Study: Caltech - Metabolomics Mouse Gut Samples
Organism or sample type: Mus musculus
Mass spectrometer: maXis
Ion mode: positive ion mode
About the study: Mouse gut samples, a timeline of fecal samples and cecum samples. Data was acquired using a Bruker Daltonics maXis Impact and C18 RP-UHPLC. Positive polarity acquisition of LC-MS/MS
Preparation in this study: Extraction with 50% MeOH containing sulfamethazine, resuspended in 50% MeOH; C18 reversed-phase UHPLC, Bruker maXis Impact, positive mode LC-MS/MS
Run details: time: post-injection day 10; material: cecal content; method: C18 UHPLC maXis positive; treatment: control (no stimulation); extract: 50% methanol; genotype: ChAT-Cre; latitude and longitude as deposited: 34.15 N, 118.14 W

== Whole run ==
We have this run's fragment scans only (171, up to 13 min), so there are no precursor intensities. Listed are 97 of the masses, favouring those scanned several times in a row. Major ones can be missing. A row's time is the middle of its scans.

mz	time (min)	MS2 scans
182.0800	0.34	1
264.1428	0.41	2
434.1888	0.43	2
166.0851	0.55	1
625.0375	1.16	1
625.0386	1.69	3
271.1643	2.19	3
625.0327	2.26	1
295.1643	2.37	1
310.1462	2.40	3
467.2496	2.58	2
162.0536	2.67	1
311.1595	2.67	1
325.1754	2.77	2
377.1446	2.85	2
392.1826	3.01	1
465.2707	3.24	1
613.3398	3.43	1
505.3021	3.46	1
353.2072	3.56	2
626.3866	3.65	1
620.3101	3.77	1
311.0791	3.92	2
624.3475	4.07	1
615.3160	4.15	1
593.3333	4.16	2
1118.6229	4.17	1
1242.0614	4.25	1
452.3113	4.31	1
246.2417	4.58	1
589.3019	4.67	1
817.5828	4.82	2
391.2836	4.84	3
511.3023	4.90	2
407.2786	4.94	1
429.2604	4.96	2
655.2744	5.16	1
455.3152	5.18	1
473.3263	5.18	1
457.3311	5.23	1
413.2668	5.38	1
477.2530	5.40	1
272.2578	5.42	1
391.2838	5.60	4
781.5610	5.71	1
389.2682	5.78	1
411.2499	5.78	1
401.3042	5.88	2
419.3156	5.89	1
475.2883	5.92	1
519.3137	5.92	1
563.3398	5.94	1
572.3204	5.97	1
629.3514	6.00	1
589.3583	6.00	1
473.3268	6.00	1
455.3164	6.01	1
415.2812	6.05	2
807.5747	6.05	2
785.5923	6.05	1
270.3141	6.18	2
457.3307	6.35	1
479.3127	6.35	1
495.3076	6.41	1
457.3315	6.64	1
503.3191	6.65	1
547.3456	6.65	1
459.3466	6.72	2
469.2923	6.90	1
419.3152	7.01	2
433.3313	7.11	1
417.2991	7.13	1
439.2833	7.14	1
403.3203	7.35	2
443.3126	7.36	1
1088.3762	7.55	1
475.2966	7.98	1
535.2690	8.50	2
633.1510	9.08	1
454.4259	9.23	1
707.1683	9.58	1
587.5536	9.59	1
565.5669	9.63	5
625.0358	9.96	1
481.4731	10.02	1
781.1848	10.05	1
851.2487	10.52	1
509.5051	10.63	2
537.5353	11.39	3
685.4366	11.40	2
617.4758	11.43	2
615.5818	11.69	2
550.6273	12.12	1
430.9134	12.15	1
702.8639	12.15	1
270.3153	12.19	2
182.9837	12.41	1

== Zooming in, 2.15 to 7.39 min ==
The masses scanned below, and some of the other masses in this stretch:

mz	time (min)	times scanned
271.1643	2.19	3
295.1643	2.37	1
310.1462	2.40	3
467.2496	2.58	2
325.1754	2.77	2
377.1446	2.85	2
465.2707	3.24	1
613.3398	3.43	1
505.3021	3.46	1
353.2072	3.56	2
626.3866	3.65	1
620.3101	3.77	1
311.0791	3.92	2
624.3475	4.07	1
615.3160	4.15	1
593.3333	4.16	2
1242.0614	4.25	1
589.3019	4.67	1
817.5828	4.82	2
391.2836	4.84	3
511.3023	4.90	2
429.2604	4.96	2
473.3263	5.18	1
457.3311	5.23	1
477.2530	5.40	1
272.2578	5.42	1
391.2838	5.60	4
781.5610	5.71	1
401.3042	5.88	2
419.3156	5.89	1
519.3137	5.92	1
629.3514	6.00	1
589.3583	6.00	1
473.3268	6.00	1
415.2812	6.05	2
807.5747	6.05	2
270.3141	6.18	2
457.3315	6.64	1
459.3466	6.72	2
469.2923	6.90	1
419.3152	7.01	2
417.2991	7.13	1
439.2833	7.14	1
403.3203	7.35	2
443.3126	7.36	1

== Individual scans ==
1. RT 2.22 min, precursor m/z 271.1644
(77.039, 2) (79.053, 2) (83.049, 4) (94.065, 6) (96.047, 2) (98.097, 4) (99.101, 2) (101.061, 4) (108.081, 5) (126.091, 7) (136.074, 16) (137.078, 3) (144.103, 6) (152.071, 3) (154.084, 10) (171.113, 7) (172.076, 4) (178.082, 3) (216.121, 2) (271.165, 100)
Best ion formula, uncertain: C13H23N2O4+. A better scan would help confirm this.
Peaks:
- 271.165 = C13H23N2O4+ (precursor)
- 216.121 = C10H18NO4+ (loss of C3H5N)
- 154.084 = C8H12NO2+
- 152.071 = C8H10NO2+
- 136.074 = C8H10NO+
- 126.091 = C7H12NO+
- 108.081 = C7H10N+
- 94.065 = C6H8N+
- 83.049 = C5H7O+
- 79.053 = C6H7+
- 77.039 = C6H5+

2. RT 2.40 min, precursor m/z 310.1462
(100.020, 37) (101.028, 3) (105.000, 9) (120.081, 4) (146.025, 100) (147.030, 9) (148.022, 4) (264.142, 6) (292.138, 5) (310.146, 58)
The ion is C16H24NO3S+. A better scan would help confirm this.

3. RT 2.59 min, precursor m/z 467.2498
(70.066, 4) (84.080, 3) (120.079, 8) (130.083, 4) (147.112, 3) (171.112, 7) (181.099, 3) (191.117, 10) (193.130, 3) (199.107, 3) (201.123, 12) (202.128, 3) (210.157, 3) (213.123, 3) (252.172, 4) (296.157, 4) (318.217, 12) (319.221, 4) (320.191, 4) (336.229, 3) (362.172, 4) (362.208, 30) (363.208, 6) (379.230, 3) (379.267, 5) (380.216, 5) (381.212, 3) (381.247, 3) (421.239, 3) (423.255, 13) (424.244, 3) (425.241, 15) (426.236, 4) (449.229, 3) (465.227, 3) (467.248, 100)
Ion C22H35N4O7+, likely [M+H]+ of C22H34N4O7; structure open. A better scan would help confirm this.
Peaks:
- 467.248 = C22H35N4O7+ (precursor)
- 423.255 = C21H35N4O5+ (loss of CO2)
- 381.247 = C19H33N4O4+ (loss of C3H2O3)
- 380.216 = C19H30N3O5+ (loss of C3H5NO2)
- 379.267 = C20H35N4O3+ (loss of C2O4)
- 379.230 = C19H31N4O4+ (loss of C3H4O3)
- 318.217 = C20H30O3+•
- 252.172 = C18H22N+
- 201.123 = C9H17N2O3+
- 199.107 = C9H15N2O3+
- 191.117 = C11H15N2O+
- 181.099 = C14H13+
- 171.112 = C8H15N2O2+
- 147.112 = C6H15N2O2+
- 84.080 = C5H10N+
Ranked candidates for C22H34N4O7 [M+H]+:
- CC(=O)NC(CCCCN=c1ccn(CCCCC(NC(C)=O)C(=O)O)c(C)c1O)C(=O)O: 0.22
- other: 0.78

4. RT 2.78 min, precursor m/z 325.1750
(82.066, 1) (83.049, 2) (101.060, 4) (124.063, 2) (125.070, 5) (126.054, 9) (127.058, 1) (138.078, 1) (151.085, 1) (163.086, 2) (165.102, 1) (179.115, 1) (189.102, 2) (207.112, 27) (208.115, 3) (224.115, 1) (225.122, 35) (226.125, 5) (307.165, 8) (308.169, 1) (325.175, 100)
Best ion formula, uncertain: C16H25N2O5+. The call may need more than this one scan.
Peaks:
- 325.175 = C16H25N2O5+ (precursor)
- 225.122 = C11H17N2O3+
- 207.112 = C11H15N2O2+
- 189.102 = C11H13N2O+
- 163.086 = C9H11N2O+
- 151.085 = C8H11N2O+
- 126.054 = C6H8NO2+
- 125.070 = C6H9N2O+
- 101.060 = C5H9O2+
- 83.049 = C5H7O+

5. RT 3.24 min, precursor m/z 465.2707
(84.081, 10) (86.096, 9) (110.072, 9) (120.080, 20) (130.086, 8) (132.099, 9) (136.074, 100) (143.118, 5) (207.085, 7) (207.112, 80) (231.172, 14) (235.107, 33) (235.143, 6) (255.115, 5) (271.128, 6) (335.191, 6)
Ion C23H37N4O6+, likely [M+H]+ of C23H36N4O6; structure open.
Peaks:
- 335.191 = C13H27N4O6+
- 271.128 = C12H19N2O5+
- 255.115 = C20H15+
- 235.143 = C13H19N2O2+
- 235.107 = C12H15N2O3+
- 207.112 = C11H15N2O2+
- 207.085 = C8H15O6+
- 136.074 = C8H10NO+
- 130.086 = C6H12NO2+
- 120.080 = C8H10N+
- 86.096 = C5H12N+
- 84.081 = C5H10N+

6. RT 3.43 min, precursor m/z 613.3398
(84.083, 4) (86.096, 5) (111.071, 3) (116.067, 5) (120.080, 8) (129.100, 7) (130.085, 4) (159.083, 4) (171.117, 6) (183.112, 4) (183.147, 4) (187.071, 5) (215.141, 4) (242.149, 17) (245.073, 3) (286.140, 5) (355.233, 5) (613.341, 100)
By mass alone: 171.117 C13H15+, 130.085 C6H12NO2+, 120.080 C8H10N+, 86.096 C5H12N+. Commonly read as 120.080 (phenylalanine immonium), 86.096 (leucine or isoleucine immonium), though other structures fit.

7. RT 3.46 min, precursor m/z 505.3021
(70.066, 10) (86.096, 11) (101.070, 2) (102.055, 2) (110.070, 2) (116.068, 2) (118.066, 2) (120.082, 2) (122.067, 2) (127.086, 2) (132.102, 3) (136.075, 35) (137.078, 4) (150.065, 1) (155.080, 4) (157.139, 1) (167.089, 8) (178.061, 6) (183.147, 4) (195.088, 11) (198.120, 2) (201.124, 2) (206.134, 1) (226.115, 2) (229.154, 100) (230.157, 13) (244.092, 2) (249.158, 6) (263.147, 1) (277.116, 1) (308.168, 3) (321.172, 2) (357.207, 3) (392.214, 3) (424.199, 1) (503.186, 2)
[M+H]+ of C26H40N4O6; a weak lead is CCC(C)C(NC(=O)C1CCCN1C(=O)C(NC(=O)C(N)Cc1ccc(O)cc1)C(C)CC)C(=O)O or something close to it.
Peaks:
- 249.158 = C14H21N2O2+
- 229.154 = C11H21N2O3+
- 195.088 = C10H13NO3+•
- 178.061 = C8H8N3O2+
- 155.080 = C7H11N2O2+
- 136.075 = C8H10NO+
- 86.096 = C5H12N+
- 70.066 = C4H8N+

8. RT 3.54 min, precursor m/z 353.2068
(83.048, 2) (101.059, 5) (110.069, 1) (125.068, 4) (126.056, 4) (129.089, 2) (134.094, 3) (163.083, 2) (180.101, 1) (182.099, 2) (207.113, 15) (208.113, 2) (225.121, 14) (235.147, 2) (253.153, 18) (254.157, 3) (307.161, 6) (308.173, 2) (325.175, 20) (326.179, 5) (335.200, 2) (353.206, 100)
Neutral losses: C2H4 to 325.175. By mass alone: 101.059 C5H9O2+.

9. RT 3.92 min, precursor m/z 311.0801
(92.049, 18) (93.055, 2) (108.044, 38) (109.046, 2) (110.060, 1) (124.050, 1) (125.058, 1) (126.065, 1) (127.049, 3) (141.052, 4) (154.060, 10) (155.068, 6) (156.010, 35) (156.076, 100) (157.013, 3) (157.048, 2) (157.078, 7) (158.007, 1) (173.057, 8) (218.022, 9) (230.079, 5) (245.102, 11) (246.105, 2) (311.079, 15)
Likely Sulfadimethoxine, COc1cc(NS(=O)(=O)c2ccc(N)cc2)nc(OC)n1 (C12H14N4O4S, [M+H]+).
Peaks:
- 311.079 = C12H15N4O4S+ (precursor)
- 245.102 = C12H13N4O2+ (loss of H2O2S)
- 218.022 = C6H8N3O4S+ (loss of C6H7N)
- 156.076 = C6H10N3O2+
- 156.010 = C6H6NO2S+
- 154.060 = C6H8N3O2+
- 108.044 = C6H6NO+
- 92.049 = C6H6N+
Ranked candidates for C12H14N4O4S [M+H]+:
- Sulfadimethoxine, COc1cc(NS(=O)(=O)c2ccc(N)cc2)nc(OC)n1: 0.79
- sulphamoprine, COc1cc(OC)nc(NS(=O)(=O)c2ccc(N)cc2)n1: 0.09
- Sulfadoxine, COc1ncnc(NS(=O)(=O)c2ccc(N)cc2)c1OC: 0.05
- other: 0.07

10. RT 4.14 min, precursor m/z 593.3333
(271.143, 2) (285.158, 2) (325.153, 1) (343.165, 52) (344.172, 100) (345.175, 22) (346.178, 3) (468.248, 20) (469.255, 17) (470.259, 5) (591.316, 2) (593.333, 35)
Ion C33H45N4O6+, likely [M+H]+ of C33H44N4O6; structure open.
Peaks:
- 593.333 = C33H45N4O6+ (precursor)
- 469.255 = C28H37O6+
- 344.172 = C22H22N3O+
- 343.165 = C19H23N2O4+
Ranked candidates for C33H44N4O6 [M+H]+:
- CCC1=C(C)C(Cc2[nH]c(C=C3N=C(CC4NC(=O)C(C)C4CC)C(C)=C3CCC(=O)O)c(CCC(=O)O)c2C)NC1=O (in silico): 0.16
- other: 0.84

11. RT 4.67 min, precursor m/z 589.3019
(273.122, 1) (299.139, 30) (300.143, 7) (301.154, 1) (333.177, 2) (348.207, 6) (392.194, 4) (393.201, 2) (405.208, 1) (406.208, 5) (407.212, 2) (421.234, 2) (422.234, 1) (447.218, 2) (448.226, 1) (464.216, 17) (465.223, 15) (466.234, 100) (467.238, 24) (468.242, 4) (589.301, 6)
Ion C33H41N4O6+, likely [M+H]+ of C33H40N4O6; structure open. Class: Tetrapyrroles and derivatives.
Peaks:
- 589.301 = C33H41N4O6+ (precursor)
- 466.234 = C31H32NO3+
- 465.223 = C28H33O6+
- 464.216 = C26H30N3O5+
- 406.208 = C24H28N3O3+
- 299.139 = C20H17N3+•
Ranked candidates for C33H40N4O6 [M+H]+:
- CC=C1C(=CC2=NC(=Cc3[nH]c(CC4NC(=O)C(CC)=C4C)c(C)c3CCC(=O)O)C(CCC(=O)O)=C2C)NC(=O)C1C (in silico): 0.12
- other: 0.88

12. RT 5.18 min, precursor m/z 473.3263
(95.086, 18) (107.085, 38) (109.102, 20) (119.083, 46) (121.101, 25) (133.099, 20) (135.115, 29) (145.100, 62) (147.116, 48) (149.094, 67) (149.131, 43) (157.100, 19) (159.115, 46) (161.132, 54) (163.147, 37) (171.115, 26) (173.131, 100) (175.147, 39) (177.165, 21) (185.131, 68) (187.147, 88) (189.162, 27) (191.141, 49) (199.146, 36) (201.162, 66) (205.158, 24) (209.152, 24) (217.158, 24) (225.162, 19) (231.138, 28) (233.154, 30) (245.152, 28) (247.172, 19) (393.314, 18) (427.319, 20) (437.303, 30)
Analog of Dumortierigenin (CC1(C)CC(O)C23CC(OC2=O)C2(C)C(=CCC4C5(C)CCC(O)C(C)(C)C5CCC42C)C3C1); mass difference +1.9793, +O -CH2. So [M+H]+ of C29H44O5. The formula is firmer than the structure.
Peaks:
- 437.303 = C29H41O3+ (loss of 2 H2O)
- 245.152 = C16H21O2+
- 225.162 = C17H21+
- 217.158 = C15H21O+
- 205.158 = C14H21O+
- 201.162 = C15H21+
- 199.146 = C15H19+
- 189.162 = C14H21+
- 187.147 = C14H19+
- 185.131 = C14H17+
- 175.147 = C13H19+
- 173.131 = C13H17+
- 171.115 = C13H15+
- 161.132 = C12H17+
- 159.115 = C12H15+
- 157.100 = C12H13+
- 149.131 = C11H17+
- 149.094 = C10H13O+
- 147.116 = C11H15+
- 145.100 = C11H13+
- 133.099 = C10H13+
- 121.101 = C9H13+
- 107.085 = C8H11+

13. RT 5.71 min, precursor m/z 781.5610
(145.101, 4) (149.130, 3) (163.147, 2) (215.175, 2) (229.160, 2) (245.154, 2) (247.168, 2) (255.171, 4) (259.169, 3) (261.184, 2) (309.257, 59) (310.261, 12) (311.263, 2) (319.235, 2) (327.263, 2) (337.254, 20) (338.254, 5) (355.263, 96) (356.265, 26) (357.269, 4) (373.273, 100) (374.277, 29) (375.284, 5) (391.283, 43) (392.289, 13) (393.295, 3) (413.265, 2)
The ion is C48H77O8+.
Peaks:
- 391.283 = C24H39O4+
- 373.273 = C24H37O3+
- 309.257 = C23H33+
- 145.101 = C11H13+

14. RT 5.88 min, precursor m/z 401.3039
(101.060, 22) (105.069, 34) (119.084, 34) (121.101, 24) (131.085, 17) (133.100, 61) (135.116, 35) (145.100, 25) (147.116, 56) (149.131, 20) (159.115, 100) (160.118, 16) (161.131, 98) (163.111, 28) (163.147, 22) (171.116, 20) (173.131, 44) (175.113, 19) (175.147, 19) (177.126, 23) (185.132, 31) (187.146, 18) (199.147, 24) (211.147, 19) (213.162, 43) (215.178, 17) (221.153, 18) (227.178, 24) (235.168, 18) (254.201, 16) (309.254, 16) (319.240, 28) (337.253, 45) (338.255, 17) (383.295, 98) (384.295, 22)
[M+H-2H2O]+ of C26H44O5; best candidate, uncertain: CCOC(=O)CCC(C)C1CCC2C3C(O)C(O)C4CC(O)CCC4(C)C3CCC12C. Class: Steroids and steroid derivatives.
Peaks:
- 319.240 = C24H31+
- 309.254 = C23H33+ (loss of C3H8O3)
- 254.201 = C19H26+•
- 235.168 = C15H23O2+
- 227.178 = C17H23+
- 221.153 = C14H21O2+
- 215.178 = C16H23+
- 213.162 = C16H21+
- 211.147 = C16H19+
- 199.147 = C15H19+
- 185.132 = C14H17+
- 177.126 = C12H17O+
- 175.147 = C13H19+
- 173.131 = C13H17+
- 171.116 = C13H15+
- 163.147 = C12H19+
- 163.111 = C11H15O+
- 161.131 = C12H17+
- 159.115 = C12H15+
- 149.131 = C11H17+
- 147.116 = C11H15+
- 145.100 = C11H13+
- 135.116 = C10H15+
- 133.100 = C10H13+
- 131.085 = C10H11+
- 121.101 = C9H13+
- 119.084 = C9H11+
- 105.069 = C8H9+
- 101.060 = C5H9O2+
Ranked candidates for C26H44O5 [M+H-2H2O]+:
- CCOC(=O)CCC(C)C1CCC2C3C(O)C(O)C4CC(O)CCC4(C)C3CCC12C: 0.55
- CC(CCC(=O)OCCO)C1CCC2C3C(O)CC4CC(O)CCC4(C)C3CCC12C: 0.03
- other: 0.42

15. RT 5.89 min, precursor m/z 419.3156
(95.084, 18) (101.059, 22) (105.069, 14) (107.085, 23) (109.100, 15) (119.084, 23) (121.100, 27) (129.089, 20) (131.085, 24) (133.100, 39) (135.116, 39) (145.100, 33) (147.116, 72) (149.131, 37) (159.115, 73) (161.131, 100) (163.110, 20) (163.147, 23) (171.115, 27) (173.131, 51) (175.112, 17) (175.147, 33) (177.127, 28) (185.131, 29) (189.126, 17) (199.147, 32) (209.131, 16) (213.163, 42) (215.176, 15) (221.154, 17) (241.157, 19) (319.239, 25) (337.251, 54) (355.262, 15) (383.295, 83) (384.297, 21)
Elutes with scan 14, and together they fit one molecule, C26H44O5, as [M+H-2H2O]+ there and [M+H-H2O]+ here. So this ion is probably C26H43O4+.
Peaks:
- 355.262 = C24H35O2+
- 337.251 = C24H33O+
- 319.239 = C24H31+
- 213.163 = C16H21+
- 209.131 = C16H17+
- 199.147 = C15H19+
- 189.126 = C13H17O+
- 185.131 = C14H17+
- 177.127 = C12H17O+
- 175.147 = C13H19+
- 173.131 = C13H17+
- 163.147 = C12H19+
- 163.110 = C11H15O+
- 161.131 = C12H17+
- 159.115 = C12H15+
- 149.131 = C11H17+
- 147.116 = C11H15+
- 145.100 = C11H13+
- 135.116 = C10H15+
- 133.100 = C10H13+
- 131.085 = C10H11+
- 121.100 = C9H13+
- 119.084 = C9H11+
- 109.100 = C8H13+
- 107.085 = C8H11+
- 105.069 = C8H9+
- 101.059 = C5H9O2+
- 95.084 = C7H11+
Ranked candidates:
- CCOC(=O)CCC(C)C1CCC2C3C(O)C(O)C4CC(O)CCC4(C)C3CCC12C as [M+H-H2O]+: 0.10
- CCOC(=O)CCC(C)C1CCC2C3CC(=O)C4CC(O)CCC4(C)C3CCC12C as [M+H]+ (in silico): 0.08
- other: 0.82

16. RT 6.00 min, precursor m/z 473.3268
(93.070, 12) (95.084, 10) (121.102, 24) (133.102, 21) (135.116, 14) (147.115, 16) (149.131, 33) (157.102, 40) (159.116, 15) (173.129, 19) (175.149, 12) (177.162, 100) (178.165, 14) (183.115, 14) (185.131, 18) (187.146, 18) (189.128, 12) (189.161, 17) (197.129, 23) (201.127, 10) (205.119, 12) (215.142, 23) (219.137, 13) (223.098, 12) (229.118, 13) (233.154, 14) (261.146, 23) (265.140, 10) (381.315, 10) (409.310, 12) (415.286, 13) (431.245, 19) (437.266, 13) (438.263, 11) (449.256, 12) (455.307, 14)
The ion is C29H45O5+. A better scan would help confirm this.

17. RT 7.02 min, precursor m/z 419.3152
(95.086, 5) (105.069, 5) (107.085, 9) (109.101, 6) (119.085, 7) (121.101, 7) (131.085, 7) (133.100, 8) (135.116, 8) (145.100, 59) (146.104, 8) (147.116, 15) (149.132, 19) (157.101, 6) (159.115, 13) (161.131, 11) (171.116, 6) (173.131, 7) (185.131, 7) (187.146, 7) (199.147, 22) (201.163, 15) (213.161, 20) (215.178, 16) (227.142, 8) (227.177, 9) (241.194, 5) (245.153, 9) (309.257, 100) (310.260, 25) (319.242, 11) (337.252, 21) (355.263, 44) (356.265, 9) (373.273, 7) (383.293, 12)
Ion C26H43O4+, likely [M+H]+ of C26H42O4; structure open.
Peaks:
- 383.293 = C26H39O2+ (loss of 2 H2O)
- 355.263 = C24H35O2+
- 337.252 = C24H33O+
- 309.257 = C23H33+
- 245.153 = C16H21O2+
- 241.194 = C18H25+
- 227.177 = C17H23+
- 227.142 = C16H19O+
- 215.178 = C16H23+
- 213.161 = C16H21+
- 201.163 = C15H21+
- 199.147 = C15H19+
- 185.131 = C14H17+
- 173.131 = C13H17+
- 171.116 = C13H15+
- 161.131 = C12H17+
- 159.115 = C12H15+
- 157.101 = C12H13+
- 149.132 = C11H17+
- 147.116 = C11H15+
- 145.100 = C11H13+
- 135.116 = C10H15+
- 133.100 = C10H13+
- 131.085 = C10H11+
- 121.101 = C9H13+
- 119.085 = C9H11+
- 109.101 = C8H13+
- 107.085 = C8H11+
- 105.069 = C8H9+
- 95.086 = C7H11+
Ranked candidates for C26H42O4 [M+H]+:
- CCOC(=O)CCC(C)C1CCC2C3CCC4CC(O)CCC4(C)C3CC(=O)C12C (in silico): 0.12
- COC(=O)CCC(C)C1CCC2C3CCC4CC(OC)CCC4(C)C3CC(=O)C12C: 0.04
- other: 0.84

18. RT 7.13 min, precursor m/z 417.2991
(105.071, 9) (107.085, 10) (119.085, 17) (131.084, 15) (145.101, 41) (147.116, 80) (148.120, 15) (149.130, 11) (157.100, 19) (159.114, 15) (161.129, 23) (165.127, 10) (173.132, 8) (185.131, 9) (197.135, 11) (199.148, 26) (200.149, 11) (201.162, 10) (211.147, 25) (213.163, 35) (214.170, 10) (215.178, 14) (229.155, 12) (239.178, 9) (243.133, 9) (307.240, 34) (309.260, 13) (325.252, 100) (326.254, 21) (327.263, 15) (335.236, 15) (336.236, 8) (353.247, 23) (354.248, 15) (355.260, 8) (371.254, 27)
By mass alone: 173.132 C13H17+, 165.127 C11H17O+, 157.100 C12H13+, 147.116 C11H15+, 145.101 C11H13+, 131.084 C10H11+, 119.085 C9H11+, 107.085 C8H11+.

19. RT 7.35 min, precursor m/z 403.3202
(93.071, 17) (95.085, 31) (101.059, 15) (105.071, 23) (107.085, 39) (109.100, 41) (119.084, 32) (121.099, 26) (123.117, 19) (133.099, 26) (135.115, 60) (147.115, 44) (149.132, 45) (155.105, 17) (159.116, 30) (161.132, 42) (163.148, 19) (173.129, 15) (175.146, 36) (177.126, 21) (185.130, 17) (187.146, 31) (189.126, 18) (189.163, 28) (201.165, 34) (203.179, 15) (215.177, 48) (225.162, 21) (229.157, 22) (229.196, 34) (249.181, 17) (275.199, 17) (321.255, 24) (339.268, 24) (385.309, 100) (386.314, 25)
The ion is C26H43O3+.
Peaks:
- 385.309 = C26H41O2+ (loss of H2O)
- 321.255 = C24H33+
- 275.199 = C18H27O2+
- 229.157 = C16H21O+
- 215.177 = C16H23+
- 189.163 = C14H21+
- 189.126 = C13H17O+
- 187.146 = C14H19+
- 177.126 = C12H17O+
- 163.148 = C12H19+
- 161.132 = C12H17+
- 159.116 = C12H15+
- 155.105 = C9H15O2+
- 149.132 = C11H17+
- 135.115 = C10H15+
- 123.117 = C9H15+
- 119.084 = C9H11+
- 109.100 = C8H13+
- 107.085 = C8H11+
- 101.059 = C5H9O2+
- 95.085 = C7H11+

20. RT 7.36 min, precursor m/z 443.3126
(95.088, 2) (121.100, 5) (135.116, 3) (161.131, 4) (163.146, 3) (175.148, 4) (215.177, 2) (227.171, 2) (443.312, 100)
[M+Na]+ of C26H44O4; a weak lead is Obeticholic acid, CCC1C(O)C2C3CCC(C(C)CCC(=O)O)C3(C)CCC2C2(C)CCC(O)CC12 or something close to it.
Peaks:
- 443.312 = C26H44NaO4+ (precursor)
- 215.177 = C16H23+
- 175.148 = C13H19+
- 163.146 = C12H19+
- 161.131 = C12H17+
- 135.116 = C10H15+
- 121.100 = C9H13+
Ranked candidates for C26H44O4 [M+Na]+:
- Obeticholic acid, CCC1C(O)C2C3CCC(C(C)CCC(=O)O)C3(C)CCC2C2(C)CCC(O)CC12: 0.48
- Dihomohyodeoxycholic acid, CC(CCCCC(=O)O)C1CCC2C3CC(O)C4CC(O)CCC4(C)C3CCC12C: 0.06
- other: 0.46

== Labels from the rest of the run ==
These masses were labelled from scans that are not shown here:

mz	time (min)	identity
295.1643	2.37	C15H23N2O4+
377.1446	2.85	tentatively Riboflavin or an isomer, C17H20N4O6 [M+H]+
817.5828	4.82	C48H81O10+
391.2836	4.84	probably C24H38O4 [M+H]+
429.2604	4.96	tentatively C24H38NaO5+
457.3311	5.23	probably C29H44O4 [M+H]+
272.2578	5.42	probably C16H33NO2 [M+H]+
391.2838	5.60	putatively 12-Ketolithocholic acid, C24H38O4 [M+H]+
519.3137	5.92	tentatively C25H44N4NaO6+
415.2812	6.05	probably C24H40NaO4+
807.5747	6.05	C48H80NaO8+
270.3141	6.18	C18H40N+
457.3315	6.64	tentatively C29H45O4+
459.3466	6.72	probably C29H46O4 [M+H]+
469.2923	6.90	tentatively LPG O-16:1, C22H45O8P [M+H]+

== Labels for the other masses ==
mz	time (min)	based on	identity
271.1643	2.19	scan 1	tentatively C13H23N2O4+
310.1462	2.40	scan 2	probably C16H24NO3S+
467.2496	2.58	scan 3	probably C22H34N4O7 [M+H]+
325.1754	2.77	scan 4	tentatively C16H25N2O5+
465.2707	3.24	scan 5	probably C23H36N4O6 [M+H]+
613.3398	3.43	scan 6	no label
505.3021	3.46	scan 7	tentatively CCC(C)C(NC(=O)C1CCCN1C(=O)C(NC(=O)C(N)Cc1ccc(O)cc1)C(C)CC)C(=O)O or an isomer, C26H40N4O6 [M+H]+
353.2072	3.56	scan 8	no label
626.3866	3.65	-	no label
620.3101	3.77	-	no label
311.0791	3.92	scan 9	likely Sulfadimethoxine, C12H14N4O4S [M+H]+, often an added standard
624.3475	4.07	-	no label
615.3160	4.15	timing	probably [M+Na]+ of the molecule that gives 593.3333 (C33H44N4O6)
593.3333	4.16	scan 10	probably C33H44N4O6 [M+H]+
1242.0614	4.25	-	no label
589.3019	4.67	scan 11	probably C33H40N4O6 [M+H]+
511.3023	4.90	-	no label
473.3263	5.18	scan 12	probably C29H44O5 [M+H]+
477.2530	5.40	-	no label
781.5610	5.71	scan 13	C48H77O8+
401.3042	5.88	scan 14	tentatively CCOC(=O)CCC(C)C1CCC2C3C(O)C(O)C4CC(O)CCC4(C)C3CCC12C, C26H44O5 [M+H-2H2O]+
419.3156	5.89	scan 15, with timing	probably [M+H-H2O]+ of the molecule that gives 401.3042 (C26H44O5)
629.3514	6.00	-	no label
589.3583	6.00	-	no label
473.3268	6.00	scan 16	probably C29H45O5+
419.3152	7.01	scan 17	probably C26H42O4 [M+H]+
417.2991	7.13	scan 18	no label
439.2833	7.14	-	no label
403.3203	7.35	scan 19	C26H43O3+
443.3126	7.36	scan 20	tentatively Obeticholic acid or an isomer, C26H44O4 [M+Na]+

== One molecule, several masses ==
- At 4.16 min, 2 masses probably come from one molecule, C33H44N4O6: 593.3333 [M+H]+ and 615.3160 [M+Na]+.
- At 5.88 min, 2 masses probably come from one molecule, tentatively CCOC(=O)CCC(C)C1CCC2C3C(O)C(O)C4CC(O)CCC4(C)C3CCC12C (C26H44O5): 401.3042 [M+H-2H2O]+ and 419.3156 [M+H-H2O]+.